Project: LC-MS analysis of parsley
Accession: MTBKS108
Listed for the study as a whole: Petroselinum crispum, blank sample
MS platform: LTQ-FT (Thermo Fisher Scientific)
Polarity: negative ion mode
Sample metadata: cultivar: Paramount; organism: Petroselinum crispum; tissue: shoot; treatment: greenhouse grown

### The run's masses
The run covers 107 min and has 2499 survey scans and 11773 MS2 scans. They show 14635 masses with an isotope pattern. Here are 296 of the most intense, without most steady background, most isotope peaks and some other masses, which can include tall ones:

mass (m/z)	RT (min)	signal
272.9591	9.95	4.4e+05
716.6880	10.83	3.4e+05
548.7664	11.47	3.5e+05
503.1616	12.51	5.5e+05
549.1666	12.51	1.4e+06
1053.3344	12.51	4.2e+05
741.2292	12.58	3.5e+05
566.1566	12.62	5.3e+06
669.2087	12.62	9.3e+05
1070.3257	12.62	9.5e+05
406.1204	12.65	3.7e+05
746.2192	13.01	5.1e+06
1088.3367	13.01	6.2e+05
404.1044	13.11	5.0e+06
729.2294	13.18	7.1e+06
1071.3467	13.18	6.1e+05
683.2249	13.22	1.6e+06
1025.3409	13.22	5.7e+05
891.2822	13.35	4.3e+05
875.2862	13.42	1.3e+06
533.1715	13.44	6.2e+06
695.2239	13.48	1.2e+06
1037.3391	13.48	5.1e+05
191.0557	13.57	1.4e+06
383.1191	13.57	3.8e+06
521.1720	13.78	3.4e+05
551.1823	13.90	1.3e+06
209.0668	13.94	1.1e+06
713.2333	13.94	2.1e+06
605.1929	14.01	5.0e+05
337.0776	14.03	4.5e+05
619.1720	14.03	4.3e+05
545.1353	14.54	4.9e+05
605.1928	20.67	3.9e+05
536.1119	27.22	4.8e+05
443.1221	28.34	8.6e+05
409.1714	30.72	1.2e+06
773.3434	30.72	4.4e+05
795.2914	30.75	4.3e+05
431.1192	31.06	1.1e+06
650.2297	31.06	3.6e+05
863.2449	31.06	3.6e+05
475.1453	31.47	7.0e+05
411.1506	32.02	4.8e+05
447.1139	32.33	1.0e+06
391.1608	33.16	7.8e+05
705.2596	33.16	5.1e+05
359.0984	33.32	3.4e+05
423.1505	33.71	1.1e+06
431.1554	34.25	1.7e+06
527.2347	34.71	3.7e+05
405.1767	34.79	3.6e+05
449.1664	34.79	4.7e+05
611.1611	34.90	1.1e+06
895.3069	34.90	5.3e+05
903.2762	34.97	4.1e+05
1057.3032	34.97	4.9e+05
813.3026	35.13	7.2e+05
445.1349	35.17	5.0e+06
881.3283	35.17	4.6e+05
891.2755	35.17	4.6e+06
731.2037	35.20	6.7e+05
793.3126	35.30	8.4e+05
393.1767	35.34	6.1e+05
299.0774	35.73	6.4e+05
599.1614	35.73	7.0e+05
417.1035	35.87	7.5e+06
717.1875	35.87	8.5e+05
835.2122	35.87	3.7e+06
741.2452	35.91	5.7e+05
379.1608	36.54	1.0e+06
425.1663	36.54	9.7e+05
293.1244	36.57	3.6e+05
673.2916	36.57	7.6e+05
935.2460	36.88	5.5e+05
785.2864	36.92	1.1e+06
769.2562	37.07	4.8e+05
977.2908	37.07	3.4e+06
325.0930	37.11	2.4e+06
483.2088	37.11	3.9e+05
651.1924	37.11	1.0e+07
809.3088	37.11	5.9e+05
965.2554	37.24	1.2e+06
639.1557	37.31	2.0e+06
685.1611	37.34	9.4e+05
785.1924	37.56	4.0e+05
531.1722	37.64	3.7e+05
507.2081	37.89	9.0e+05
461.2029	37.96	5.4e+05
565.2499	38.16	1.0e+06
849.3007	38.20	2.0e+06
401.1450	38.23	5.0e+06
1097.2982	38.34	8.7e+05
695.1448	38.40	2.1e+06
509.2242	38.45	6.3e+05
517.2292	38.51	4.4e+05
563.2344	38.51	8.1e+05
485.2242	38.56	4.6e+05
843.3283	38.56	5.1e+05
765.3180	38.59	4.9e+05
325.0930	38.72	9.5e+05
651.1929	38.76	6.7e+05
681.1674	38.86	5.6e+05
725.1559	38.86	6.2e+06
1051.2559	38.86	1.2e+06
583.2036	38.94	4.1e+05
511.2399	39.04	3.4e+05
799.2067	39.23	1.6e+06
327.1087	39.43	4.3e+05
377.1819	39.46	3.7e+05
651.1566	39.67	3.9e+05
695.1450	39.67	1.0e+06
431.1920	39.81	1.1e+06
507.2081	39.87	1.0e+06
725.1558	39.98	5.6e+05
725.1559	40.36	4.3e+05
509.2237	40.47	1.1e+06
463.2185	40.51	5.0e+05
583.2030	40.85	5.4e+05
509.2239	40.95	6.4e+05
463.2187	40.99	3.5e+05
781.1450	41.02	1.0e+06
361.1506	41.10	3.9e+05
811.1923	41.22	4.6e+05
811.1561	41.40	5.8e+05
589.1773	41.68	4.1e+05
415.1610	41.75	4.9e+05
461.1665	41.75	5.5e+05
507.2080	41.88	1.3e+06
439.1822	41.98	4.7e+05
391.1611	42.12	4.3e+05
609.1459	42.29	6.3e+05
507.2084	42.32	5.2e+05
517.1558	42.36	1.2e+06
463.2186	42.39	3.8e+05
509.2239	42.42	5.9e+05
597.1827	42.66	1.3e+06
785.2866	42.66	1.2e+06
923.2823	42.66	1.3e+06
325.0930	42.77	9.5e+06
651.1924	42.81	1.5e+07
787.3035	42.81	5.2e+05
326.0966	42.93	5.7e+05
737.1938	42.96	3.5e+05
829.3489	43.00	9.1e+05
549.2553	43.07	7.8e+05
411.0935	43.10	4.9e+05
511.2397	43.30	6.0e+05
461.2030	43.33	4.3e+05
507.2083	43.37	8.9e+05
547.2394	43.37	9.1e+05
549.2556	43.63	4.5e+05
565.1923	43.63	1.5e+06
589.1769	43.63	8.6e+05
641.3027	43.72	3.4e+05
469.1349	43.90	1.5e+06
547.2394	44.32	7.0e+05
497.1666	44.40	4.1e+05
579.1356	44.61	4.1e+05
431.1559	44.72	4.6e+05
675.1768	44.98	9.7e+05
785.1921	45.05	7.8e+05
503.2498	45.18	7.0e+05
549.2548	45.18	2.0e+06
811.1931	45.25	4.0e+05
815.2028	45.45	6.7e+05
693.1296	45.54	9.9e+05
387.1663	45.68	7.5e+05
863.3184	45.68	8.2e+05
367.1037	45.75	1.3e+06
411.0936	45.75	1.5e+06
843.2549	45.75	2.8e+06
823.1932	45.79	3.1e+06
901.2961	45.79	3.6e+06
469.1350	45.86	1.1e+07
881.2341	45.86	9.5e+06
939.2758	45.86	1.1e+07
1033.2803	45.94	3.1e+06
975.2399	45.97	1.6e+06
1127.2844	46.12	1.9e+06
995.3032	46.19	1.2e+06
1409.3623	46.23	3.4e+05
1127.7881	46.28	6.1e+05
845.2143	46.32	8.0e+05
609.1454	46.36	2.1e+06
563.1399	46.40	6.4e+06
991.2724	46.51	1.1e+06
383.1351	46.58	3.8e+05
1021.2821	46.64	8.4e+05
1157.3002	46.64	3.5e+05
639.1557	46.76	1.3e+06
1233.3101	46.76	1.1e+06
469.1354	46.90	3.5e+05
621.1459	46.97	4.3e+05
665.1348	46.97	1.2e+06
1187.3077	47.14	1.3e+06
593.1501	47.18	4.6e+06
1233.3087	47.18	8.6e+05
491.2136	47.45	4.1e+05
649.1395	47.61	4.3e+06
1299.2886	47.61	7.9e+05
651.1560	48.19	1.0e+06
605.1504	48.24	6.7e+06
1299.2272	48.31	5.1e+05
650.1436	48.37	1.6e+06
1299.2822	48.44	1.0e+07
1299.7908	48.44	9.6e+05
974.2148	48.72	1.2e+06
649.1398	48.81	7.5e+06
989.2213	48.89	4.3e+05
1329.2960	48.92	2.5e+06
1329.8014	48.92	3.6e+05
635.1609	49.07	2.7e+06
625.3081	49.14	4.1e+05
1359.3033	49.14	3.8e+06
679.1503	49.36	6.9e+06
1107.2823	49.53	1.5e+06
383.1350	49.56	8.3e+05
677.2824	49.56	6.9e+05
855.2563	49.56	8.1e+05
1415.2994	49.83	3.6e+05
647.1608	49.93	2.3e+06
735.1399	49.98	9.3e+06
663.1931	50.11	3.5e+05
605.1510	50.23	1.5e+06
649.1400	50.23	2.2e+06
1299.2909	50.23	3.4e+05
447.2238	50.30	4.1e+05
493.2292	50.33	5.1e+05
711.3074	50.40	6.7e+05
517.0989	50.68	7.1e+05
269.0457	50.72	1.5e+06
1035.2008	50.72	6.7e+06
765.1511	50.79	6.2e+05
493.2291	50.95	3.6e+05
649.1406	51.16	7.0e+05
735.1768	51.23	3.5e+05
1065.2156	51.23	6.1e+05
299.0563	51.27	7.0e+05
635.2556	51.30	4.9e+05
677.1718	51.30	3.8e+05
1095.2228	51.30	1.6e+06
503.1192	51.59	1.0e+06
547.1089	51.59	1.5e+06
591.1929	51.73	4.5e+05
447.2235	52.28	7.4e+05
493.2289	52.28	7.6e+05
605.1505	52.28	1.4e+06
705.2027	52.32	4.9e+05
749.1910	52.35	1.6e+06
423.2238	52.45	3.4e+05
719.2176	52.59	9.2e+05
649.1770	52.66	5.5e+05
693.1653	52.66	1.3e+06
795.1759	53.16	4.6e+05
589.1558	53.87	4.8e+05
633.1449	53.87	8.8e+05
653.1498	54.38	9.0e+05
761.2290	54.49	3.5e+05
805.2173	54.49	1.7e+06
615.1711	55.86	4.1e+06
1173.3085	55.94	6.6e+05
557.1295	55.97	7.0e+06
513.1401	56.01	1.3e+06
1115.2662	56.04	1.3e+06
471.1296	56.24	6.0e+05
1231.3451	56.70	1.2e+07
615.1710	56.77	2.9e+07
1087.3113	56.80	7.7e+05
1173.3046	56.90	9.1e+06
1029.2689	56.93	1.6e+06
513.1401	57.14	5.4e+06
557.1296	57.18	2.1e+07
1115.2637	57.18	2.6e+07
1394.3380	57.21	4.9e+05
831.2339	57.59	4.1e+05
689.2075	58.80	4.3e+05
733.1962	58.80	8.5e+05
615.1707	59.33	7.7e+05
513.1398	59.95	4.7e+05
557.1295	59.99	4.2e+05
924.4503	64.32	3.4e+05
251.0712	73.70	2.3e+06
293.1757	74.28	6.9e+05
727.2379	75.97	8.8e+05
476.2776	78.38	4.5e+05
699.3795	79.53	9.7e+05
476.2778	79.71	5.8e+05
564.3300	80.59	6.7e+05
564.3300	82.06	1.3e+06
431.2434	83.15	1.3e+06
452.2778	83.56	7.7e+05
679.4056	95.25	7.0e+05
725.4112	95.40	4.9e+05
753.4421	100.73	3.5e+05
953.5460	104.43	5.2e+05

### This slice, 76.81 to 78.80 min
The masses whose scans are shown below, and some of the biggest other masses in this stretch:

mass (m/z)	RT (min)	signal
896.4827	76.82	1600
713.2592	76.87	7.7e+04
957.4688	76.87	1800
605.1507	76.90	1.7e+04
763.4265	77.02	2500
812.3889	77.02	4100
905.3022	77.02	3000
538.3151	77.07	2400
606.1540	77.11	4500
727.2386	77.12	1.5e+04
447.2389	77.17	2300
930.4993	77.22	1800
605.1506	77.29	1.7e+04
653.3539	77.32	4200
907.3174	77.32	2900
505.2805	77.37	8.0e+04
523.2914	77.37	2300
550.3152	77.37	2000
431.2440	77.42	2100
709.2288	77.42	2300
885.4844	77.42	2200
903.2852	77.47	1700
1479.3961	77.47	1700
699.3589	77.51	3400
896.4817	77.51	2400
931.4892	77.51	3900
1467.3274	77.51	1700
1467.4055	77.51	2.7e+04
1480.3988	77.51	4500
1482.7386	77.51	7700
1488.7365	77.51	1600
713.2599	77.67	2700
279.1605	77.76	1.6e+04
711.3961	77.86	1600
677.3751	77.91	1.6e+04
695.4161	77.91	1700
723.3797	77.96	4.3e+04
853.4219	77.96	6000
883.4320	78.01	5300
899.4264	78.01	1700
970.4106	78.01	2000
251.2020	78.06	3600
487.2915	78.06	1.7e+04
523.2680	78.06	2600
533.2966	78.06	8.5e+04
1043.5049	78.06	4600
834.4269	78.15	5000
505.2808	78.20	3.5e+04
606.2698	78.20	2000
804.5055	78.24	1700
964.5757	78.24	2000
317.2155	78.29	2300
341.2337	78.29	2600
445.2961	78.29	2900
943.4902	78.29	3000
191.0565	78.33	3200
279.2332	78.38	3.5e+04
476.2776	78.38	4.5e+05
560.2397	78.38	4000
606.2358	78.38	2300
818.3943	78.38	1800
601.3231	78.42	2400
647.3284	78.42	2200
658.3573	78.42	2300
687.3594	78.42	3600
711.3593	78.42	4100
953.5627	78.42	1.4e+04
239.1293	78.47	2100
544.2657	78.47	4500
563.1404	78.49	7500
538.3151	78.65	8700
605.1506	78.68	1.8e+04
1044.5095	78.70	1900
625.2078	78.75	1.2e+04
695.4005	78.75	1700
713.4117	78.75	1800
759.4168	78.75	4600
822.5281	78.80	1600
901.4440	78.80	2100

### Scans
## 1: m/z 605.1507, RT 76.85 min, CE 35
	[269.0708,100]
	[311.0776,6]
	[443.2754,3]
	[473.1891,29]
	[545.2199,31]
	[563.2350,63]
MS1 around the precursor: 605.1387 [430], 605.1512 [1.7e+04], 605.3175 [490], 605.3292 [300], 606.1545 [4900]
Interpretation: Best ion formula, uncertain: C28H29O15-. This scan alone may not settle the call. Much of the strong signal is not assigned to this ion.

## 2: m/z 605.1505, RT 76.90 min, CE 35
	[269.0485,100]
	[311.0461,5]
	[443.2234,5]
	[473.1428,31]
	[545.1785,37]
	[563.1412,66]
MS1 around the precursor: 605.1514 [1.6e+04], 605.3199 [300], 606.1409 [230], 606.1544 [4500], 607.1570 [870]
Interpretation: Best ion formula, uncertain: C28H29O15-. Much of the strong signal is not assigned to this ion.

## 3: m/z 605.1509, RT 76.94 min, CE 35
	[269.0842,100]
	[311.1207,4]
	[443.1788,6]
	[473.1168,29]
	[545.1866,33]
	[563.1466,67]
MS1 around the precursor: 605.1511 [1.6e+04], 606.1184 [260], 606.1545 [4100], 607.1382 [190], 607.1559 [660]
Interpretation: Best ion formula, uncertain: C28H29O15-. This scan alone may not settle the call. Much of the strong signal is not assigned to this ion.

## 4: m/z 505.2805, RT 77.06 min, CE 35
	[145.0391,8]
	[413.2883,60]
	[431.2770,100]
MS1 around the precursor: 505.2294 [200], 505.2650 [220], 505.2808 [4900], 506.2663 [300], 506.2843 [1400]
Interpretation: Best ion formula, uncertain: C28H41O8-. This scan alone may not settle the call.

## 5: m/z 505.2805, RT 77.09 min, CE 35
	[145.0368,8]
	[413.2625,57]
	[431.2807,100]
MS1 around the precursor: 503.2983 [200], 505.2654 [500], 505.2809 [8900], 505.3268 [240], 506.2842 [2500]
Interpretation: Best ion formula, uncertain: C28H41O8-. This scan alone may not settle the call.
Possible structures for C27H40O6 [M+HCOO]- (probability): hydrocortisone caproate, CCCCCC(=O)OCC(=O)C1(O)CCC2C3CCC4=CC(=O)CCC4(C)C3C(O)CC21C (20%); not listed (80%)
Annotated peaks: m/z 431.2807 C26H39O5- (C2H2O3 lost)

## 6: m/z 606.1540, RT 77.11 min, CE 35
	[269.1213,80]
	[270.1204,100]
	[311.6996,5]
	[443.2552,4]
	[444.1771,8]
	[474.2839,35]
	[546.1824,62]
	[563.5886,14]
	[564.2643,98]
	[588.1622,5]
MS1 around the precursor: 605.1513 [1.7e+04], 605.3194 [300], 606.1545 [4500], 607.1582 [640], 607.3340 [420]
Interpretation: Best ion formula, uncertain: C28H29O15-. The selected precursor is its M+1 isotope peak.

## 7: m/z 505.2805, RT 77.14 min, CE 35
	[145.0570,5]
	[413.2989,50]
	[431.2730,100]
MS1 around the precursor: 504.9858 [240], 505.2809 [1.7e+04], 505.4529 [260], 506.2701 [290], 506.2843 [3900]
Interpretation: Best ion formula, uncertain: C28H41O8-. This scan alone may not settle the call. Much of the strong signal is not assigned to this ion.

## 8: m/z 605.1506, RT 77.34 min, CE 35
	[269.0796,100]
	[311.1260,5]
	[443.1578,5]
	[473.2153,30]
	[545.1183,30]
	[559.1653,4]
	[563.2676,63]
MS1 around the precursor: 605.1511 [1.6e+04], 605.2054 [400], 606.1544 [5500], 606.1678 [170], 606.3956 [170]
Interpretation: Best ion formula, uncertain: C28H29O15-. This scan alone may not settle the call. Much of the strong signal is not assigned to this ion.

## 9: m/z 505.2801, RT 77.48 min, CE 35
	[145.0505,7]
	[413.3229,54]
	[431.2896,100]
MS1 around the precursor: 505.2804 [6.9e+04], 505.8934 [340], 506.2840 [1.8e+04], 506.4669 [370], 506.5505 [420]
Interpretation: Best ion formula, uncertain: C28H41O8-. This scan alone may not settle the call. Much of the strong signal is not assigned to this ion.

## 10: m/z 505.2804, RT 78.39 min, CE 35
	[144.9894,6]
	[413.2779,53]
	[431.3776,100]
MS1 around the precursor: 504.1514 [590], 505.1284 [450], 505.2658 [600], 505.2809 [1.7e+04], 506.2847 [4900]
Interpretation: The ion is C28H41O8-. This scan alone may not settle the call. Much of the strong signal is not assigned to this ion.

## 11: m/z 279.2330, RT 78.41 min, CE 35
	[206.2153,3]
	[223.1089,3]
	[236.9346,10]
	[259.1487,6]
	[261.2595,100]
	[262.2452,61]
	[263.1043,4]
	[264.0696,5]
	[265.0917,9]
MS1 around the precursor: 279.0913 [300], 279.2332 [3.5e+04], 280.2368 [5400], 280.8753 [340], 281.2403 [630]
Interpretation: Best ion formula, uncertain: C18H31O2-. Much of the strong signal is not assigned to this ion.

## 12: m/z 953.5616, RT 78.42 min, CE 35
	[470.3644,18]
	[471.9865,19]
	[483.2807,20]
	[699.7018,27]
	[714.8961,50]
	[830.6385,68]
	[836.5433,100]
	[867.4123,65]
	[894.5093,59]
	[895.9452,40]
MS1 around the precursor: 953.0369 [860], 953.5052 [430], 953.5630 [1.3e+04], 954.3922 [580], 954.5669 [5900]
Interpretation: Best ion formula, uncertain: C46H87N2O14P2-. Another ion of the same compound would help confirm this. Much of the strong signal is not assigned to this ion.

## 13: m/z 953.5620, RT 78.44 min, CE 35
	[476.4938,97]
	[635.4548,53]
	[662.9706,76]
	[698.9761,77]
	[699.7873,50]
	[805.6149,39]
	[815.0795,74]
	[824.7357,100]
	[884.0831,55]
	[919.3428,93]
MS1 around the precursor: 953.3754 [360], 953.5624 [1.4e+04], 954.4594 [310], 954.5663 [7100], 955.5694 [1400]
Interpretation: Best ion formula, uncertain: C46H87N2O14P2-. Another ion of the same compound would help confirm this. Much of the strong signal is not assigned to this ion.

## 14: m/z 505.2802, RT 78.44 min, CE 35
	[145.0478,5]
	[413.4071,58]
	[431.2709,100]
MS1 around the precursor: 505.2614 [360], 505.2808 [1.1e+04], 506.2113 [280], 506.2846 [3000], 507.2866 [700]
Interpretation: The ion is C28H41O8-. This scan alone may not settle the call. Much of the strong signal is not assigned to this ion.

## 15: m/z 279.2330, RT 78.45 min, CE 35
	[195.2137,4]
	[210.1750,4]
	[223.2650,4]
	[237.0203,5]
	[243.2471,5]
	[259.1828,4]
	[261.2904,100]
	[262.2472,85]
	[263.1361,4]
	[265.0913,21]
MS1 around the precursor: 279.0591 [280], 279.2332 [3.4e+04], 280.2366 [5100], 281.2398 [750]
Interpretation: Best ion formula, uncertain: C18H31O2-. Much of the strong signal is not assigned to this ion.

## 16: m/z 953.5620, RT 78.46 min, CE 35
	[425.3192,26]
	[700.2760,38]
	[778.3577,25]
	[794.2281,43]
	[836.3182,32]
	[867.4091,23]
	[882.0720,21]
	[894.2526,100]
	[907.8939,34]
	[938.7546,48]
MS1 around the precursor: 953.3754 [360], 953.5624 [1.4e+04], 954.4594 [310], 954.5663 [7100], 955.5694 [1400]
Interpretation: Best ion formula, uncertain: C46H87N2O14P2-. Another ion of the same compound would help confirm this. Much of the strong signal is not assigned to this ion.

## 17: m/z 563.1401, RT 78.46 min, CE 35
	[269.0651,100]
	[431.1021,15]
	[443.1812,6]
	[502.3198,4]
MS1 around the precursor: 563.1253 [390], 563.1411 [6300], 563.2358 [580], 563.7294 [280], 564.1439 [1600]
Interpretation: Best ion formula, uncertain: C26H27O14-. This scan alone may not settle the call.

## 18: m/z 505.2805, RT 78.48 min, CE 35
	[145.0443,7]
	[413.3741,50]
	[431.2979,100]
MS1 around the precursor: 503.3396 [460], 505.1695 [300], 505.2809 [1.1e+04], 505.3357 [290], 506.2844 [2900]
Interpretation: Best ion formula, uncertain: C28H41O8-. This scan alone may not settle the call. Much of the strong signal is not assigned to this ion.

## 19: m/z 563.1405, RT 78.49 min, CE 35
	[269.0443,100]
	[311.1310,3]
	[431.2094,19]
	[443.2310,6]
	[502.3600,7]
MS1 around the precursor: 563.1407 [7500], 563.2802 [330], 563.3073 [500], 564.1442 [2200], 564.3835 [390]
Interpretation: The ion is C26H27O14-. This scan alone may not settle the call.

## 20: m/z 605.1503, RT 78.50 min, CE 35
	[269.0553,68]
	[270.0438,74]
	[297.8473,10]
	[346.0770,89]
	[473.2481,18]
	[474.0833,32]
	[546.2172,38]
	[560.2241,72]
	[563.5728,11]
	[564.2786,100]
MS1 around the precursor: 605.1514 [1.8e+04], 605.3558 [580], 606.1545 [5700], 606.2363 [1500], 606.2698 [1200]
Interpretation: The ion is C28H29O15-. This scan alone may not settle the call. Much of the strong signal is not assigned to this ion.

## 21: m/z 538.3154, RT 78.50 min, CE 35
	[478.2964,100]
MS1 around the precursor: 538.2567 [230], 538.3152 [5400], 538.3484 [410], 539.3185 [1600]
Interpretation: Best ion formula, uncertain: C25H49NO9P-. This scan alone may not settle the call.

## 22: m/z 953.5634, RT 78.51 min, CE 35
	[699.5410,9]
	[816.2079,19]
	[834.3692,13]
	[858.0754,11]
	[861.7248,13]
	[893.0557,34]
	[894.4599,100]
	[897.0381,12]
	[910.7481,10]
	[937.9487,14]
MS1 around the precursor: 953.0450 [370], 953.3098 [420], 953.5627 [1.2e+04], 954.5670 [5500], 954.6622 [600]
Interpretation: Best ion formula, uncertain: C46H87N2O14P2-. Another ion of the same compound would help confirm this. Much of the strong signal is not assigned to this ion.

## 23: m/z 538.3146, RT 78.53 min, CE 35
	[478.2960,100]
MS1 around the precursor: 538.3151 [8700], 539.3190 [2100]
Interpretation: Best ion formula, uncertain: C25H49NO9P-.
Annotated peaks: m/z 478.2960 C23H45NO7P- (C2H4O2 lost)

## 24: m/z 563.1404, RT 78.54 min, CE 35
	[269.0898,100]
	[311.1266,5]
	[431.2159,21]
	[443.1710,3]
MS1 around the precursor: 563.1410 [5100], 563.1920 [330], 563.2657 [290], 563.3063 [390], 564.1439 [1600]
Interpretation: Best ion formula, uncertain: C26H27O14-. This scan alone may not settle the call.

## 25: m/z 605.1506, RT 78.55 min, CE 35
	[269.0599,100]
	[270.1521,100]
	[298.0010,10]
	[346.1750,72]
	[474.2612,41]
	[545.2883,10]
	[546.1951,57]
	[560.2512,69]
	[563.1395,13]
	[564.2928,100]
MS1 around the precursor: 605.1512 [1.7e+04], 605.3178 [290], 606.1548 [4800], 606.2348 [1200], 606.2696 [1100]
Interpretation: Best ion formula, uncertain: C28H29O15-. This scan alone may not settle the call. Much of the strong signal is not assigned to this ion.

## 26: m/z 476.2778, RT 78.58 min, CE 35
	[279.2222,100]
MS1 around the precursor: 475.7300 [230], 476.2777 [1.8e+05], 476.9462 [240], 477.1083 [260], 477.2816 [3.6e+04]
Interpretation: The ion is C23H43NO7P-. This scan alone may not settle the call.

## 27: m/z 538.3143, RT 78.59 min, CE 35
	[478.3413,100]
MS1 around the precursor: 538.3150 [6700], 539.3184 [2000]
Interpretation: Best ion formula, uncertain: C25H49NO9P-. This scan alone may not settle the call.

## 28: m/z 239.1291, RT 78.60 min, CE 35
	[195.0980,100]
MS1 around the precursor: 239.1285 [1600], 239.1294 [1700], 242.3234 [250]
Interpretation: Best ion formula, uncertain: C13H19O4-. Much of the strong signal is not assigned to this ion.

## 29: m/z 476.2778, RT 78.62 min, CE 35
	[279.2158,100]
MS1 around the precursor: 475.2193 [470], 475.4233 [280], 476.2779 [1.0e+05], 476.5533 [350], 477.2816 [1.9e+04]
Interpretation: The ion is C23H43NO7P-. This scan alone may not settle the call.

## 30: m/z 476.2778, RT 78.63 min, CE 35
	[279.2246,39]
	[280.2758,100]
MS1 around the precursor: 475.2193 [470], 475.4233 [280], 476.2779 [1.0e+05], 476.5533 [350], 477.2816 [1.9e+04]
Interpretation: Best ion formula, uncertain: C23H43NO7P-. This scan alone may not settle the call.

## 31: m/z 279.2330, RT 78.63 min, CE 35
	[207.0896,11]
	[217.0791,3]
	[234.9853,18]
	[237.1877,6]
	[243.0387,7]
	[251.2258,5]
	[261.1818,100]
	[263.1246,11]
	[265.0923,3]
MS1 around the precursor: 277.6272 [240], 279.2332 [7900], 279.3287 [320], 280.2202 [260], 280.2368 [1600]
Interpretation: Best ion formula, uncertain: C18H31O2-. Much of the strong signal is not assigned to this ion.

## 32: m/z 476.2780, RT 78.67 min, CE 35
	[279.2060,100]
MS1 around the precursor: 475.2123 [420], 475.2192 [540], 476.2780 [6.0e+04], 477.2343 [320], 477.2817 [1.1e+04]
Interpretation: Best ion formula, uncertain: C23H43NO7P-. This scan alone may not settle the call.

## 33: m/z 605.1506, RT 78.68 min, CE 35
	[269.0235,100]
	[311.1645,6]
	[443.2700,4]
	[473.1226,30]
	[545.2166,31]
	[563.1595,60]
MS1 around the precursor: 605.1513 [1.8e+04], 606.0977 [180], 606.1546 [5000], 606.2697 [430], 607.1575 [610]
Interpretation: Best ion formula, uncertain: C28H29O15-. This scan alone may not settle the call.
Possible structures for C28H30O15 [M-H]- (probability): CC(=O)OC1C(Oc2cc(O)c3c(=O)cc(-c4ccc(O)cc4)oc3c2)OC(COC2OCC(O)(CO)C2O)C(O)C1O (4%); 6''-Acetylapiin, CC(=O)OCC1OC(Oc2cc(O)c3c(=O)cc(-c4ccc(O)cc4)oc3c2)C(OC2OCC(O)(CO)C2O)C(O)C1O (4%); CC(=O)OCC1OC(Oc2cc3c(c(O)c2C)C(=O)c2ccc(O)cc2C3=O)C(OC2OCC(O)C(O)C2O)C(O)C1O (4%); not listed (88%)
Annotated peaks: m/z 473.1226 C27H21O8-; m/z 311.1645 C20H23O3-

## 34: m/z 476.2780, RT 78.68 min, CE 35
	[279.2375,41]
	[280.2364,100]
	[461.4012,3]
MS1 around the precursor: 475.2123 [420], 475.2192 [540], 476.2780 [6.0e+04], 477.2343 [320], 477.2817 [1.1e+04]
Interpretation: Best ion formula, uncertain: C23H43NO7P-.

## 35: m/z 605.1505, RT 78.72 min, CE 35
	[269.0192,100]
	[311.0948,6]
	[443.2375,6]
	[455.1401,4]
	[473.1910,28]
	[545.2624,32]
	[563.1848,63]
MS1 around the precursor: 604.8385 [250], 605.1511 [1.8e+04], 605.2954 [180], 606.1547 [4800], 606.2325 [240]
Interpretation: The ion is C28H29O15-. This scan alone may not settle the call. Much of the strong signal is not assigned to this ion.

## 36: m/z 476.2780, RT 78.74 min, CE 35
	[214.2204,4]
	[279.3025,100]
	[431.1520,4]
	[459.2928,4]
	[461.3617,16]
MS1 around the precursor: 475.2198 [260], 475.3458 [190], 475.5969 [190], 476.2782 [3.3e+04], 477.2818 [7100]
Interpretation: Best ion formula, uncertain: C23H43NO7P-. This scan alone may not settle the call. Much of the strong signal is not assigned to this ion.

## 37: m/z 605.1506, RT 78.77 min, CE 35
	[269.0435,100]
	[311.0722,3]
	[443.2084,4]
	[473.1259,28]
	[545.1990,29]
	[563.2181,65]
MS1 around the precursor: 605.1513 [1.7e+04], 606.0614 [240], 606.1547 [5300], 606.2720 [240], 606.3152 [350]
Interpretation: The ion is C28H29O15-. This scan alone may not settle the call.

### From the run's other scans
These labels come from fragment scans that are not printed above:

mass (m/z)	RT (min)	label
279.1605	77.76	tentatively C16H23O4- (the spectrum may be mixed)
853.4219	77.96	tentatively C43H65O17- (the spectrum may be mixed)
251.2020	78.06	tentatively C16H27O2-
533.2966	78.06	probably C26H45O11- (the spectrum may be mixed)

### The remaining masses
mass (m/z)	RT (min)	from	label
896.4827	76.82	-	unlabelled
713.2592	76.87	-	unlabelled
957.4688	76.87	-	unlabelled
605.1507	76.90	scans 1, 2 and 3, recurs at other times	tentatively C28H29O15- (the spectrum may be mixed) (perhaps background, or a peak's tail)
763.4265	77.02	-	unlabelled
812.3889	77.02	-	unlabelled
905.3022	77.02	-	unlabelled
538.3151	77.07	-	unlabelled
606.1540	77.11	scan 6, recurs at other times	perhaps an isotope peak of C28H29O15- (perhaps background, or a peak's tail)
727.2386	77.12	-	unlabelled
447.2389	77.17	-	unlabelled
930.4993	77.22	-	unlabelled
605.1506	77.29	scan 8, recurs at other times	tentatively C28H29O15- (the spectrum may be mixed) (perhaps background, or a peak's tail)
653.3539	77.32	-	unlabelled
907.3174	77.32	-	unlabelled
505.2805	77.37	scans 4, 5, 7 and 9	tentatively C28H41O8-
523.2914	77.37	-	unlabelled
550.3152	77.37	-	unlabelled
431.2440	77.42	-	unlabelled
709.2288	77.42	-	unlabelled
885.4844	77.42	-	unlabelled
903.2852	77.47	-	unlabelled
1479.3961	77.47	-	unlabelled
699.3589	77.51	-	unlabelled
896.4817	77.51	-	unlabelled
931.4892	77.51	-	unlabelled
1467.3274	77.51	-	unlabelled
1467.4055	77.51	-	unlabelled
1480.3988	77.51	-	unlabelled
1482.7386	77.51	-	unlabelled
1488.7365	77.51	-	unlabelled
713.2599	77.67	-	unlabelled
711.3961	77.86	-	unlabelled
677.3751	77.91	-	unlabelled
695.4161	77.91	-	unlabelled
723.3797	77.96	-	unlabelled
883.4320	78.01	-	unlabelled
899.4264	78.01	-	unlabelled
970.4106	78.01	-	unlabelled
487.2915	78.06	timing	probably [M-H]- of the molecule that gives 533.2966 (C25H44O9)
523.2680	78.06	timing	probably [M+Cl]- of the molecule that gives 533.2966 (C25H44O9)
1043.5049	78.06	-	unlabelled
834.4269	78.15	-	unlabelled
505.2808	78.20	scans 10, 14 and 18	probably C28H41O8- (the spectrum may be mixed)
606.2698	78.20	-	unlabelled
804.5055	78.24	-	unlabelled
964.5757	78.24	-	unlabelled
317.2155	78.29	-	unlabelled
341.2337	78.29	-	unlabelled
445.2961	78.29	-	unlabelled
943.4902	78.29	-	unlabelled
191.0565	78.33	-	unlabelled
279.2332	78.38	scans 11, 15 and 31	tentatively C18H31O2- (the spectrum may be mixed)
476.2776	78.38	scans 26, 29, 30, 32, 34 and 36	probably C23H43NO7P-
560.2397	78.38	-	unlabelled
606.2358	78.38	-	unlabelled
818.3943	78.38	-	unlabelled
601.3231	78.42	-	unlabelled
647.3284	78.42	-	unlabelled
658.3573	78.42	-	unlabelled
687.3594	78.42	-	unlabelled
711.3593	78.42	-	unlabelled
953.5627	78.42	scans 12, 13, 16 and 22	tentatively C46H87N2O14P2- (the spectrum may be mixed)
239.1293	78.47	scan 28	tentatively C13H19O4- (the spectrum may be mixed)
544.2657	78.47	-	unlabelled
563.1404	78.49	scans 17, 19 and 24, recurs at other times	tentatively C26H27O14- (perhaps background, or a peak's tail)
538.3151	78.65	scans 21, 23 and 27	tentatively C25H49NO9P-
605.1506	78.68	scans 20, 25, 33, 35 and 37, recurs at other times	probably C28H29O15- (the spectrum may be mixed) (perhaps background, or a peak's tail)
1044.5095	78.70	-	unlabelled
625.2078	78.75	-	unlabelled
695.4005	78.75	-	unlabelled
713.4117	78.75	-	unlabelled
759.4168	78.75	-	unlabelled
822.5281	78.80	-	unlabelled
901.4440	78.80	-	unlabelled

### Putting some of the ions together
- At 78.06 min, 3 masses probably come from one molecule, C25H44O9: 533.2966 [M+HCOO]-, 487.2915 [M-H]- and 523.2680 [M+Cl]-.